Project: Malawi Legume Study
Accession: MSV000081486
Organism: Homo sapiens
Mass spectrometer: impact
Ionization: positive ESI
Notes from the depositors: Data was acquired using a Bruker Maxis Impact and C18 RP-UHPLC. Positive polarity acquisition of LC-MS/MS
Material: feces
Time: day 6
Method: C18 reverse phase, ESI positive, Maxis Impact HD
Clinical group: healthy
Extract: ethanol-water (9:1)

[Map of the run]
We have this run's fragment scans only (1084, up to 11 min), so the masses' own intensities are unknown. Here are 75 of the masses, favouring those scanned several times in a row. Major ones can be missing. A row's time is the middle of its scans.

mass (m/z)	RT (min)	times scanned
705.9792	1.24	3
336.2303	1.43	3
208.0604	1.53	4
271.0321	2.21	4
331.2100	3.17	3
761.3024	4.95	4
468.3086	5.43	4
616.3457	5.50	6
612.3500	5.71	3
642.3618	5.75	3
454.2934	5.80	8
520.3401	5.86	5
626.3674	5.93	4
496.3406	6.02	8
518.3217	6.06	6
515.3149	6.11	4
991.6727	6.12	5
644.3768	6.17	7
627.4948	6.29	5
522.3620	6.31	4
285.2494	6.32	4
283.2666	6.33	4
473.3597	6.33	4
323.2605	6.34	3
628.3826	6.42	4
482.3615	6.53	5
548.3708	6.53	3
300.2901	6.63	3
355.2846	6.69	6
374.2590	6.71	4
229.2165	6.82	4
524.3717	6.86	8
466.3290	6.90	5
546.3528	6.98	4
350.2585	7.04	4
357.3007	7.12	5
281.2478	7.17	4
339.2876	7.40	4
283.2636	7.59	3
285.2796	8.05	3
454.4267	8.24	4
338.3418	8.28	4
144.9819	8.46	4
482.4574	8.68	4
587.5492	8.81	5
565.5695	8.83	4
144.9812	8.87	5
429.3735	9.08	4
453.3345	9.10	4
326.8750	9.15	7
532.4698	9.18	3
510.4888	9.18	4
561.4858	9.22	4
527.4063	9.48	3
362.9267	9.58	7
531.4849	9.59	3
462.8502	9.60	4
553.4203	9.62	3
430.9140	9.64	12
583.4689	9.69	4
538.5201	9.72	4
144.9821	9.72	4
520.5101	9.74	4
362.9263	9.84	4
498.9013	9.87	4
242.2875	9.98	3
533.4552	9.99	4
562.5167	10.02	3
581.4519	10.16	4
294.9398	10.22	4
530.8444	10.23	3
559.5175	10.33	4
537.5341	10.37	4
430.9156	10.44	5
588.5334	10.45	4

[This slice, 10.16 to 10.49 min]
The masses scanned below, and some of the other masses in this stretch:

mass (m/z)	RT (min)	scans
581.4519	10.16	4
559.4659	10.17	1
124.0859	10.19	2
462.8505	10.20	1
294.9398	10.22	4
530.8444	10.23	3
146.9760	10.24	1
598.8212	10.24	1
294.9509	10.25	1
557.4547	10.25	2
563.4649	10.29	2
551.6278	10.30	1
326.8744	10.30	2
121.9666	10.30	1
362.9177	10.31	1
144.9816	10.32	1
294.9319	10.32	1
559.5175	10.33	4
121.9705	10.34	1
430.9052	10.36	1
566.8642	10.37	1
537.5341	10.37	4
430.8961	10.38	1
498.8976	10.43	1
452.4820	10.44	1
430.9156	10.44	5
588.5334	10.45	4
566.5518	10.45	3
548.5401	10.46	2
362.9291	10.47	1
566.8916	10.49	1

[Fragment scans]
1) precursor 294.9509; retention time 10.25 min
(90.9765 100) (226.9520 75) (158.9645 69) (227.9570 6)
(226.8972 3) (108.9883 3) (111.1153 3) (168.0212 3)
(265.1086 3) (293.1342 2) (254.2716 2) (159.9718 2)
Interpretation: Reads as inorganic or metal-containing ion.

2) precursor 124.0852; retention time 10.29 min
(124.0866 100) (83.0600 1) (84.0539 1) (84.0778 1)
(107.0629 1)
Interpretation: Ion formula probably C6H10N3+.

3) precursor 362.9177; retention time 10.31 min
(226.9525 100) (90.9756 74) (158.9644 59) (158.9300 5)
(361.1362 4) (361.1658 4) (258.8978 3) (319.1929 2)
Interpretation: Reads as inorganic or metal-containing ion.

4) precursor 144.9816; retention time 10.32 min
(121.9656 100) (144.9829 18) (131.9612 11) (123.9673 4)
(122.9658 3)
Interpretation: Reads as inorganic or metal-containing ion.

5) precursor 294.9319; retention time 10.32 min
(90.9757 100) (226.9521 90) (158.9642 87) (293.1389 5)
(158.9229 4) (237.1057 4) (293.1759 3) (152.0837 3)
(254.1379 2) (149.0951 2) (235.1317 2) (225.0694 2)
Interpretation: Reads as inorganic or metal-containing ion.

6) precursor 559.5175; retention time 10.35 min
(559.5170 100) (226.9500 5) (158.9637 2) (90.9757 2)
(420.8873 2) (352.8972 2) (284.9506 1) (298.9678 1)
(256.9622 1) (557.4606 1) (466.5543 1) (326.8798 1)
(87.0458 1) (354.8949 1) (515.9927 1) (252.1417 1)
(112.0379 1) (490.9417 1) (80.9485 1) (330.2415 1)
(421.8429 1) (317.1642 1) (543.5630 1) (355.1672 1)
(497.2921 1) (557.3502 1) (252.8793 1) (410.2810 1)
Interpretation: Reads as inorganic or metal-containing ion.

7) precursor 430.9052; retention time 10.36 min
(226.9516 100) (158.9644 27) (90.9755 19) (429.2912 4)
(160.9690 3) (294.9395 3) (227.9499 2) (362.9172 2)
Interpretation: Reads as inorganic or metal-containing ion.

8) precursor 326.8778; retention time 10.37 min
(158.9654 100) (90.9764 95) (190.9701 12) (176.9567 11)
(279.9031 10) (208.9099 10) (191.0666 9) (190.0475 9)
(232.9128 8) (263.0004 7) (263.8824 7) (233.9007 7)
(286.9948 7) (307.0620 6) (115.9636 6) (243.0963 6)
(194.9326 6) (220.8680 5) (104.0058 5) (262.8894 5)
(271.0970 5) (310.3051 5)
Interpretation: Reads as inorganic or metal-containing ion.

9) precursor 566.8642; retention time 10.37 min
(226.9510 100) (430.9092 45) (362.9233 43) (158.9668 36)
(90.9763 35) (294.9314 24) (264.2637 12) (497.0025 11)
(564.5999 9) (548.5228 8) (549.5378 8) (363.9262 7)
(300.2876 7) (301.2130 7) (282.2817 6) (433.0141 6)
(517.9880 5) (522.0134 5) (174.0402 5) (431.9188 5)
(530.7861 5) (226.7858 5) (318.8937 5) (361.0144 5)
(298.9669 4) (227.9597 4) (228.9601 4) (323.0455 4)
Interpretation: Reads as inorganic or metal-containing ion.

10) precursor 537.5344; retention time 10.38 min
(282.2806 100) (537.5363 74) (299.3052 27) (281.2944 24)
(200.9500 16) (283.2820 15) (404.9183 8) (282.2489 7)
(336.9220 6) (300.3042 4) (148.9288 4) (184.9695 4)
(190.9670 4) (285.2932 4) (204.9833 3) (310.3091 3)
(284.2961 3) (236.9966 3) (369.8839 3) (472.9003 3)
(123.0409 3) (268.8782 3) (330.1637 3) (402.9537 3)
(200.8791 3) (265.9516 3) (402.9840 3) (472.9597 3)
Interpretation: Composition C34H69N2O2+; not identified further. A better scan would help confirm this.

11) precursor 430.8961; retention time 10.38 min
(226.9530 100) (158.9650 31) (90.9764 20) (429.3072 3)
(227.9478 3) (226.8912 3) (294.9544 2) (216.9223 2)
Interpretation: Reads as inorganic or metal-containing ion.

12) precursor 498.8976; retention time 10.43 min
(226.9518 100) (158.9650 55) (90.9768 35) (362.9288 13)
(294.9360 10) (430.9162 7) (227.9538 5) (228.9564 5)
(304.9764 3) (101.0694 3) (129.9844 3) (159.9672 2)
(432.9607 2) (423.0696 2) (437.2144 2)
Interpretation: Reads as salt cluster ion.

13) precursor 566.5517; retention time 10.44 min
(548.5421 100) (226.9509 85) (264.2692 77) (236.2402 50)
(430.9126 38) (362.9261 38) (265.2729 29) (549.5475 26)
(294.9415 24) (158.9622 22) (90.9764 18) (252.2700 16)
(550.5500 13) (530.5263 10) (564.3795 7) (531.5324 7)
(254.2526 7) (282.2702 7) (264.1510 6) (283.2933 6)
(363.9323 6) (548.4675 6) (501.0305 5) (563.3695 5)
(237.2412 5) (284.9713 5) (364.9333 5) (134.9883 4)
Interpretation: Composition C36H72NO3+; not identified further. A better scan would help confirm this. Much of the strong signal is not assigned to this ion.

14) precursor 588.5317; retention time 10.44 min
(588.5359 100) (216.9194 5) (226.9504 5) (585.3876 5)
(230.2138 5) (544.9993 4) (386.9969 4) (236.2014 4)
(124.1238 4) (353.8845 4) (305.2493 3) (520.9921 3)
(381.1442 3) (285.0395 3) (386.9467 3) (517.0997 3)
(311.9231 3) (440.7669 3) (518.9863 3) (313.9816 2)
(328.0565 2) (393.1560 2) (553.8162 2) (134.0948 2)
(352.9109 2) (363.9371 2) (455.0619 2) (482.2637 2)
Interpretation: Ion formula probably C38H70NO3+. A better scan would help confirm this.

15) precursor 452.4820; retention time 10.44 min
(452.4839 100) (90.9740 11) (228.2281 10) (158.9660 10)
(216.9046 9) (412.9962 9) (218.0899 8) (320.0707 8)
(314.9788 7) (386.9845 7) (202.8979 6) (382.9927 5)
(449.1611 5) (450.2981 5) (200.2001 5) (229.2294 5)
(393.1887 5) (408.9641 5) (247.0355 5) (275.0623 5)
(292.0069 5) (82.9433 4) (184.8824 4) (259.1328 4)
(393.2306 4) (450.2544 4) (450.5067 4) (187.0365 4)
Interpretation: Ion formula probably C30H62NO+. A better scan would help confirm this.

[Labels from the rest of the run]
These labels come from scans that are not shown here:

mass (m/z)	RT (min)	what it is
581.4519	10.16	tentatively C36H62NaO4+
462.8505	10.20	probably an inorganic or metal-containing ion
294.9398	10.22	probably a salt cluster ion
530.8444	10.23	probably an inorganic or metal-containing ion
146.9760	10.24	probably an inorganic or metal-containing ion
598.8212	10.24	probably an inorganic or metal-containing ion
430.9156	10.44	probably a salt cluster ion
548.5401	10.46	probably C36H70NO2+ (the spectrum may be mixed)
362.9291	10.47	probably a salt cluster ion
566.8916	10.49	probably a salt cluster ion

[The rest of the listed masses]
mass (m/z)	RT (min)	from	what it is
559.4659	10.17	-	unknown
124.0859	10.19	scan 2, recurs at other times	tentatively C6H10N3+ (perhaps background, or a peak's tail)
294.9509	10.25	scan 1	probably an inorganic or metal-containing ion
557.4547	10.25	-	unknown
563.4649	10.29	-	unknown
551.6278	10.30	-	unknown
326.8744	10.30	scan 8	probably an inorganic or metal-containing ion
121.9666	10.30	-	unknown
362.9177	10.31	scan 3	probably an inorganic or metal-containing ion
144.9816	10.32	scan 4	probably an inorganic or metal-containing ion
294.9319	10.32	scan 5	probably an inorganic or metal-containing ion
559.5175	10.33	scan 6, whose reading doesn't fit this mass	unknown
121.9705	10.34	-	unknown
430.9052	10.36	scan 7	probably an inorganic or metal-containing ion
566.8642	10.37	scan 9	probably an inorganic or metal-containing ion
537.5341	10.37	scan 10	probably C34H69N2O2+
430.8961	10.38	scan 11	probably an inorganic or metal-containing ion
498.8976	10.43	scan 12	probably a salt cluster ion
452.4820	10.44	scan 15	tentatively C30H62NO+
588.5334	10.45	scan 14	tentatively C38H70NO3+
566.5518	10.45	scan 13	probably C36H72NO3+ (the spectrum may be mixed)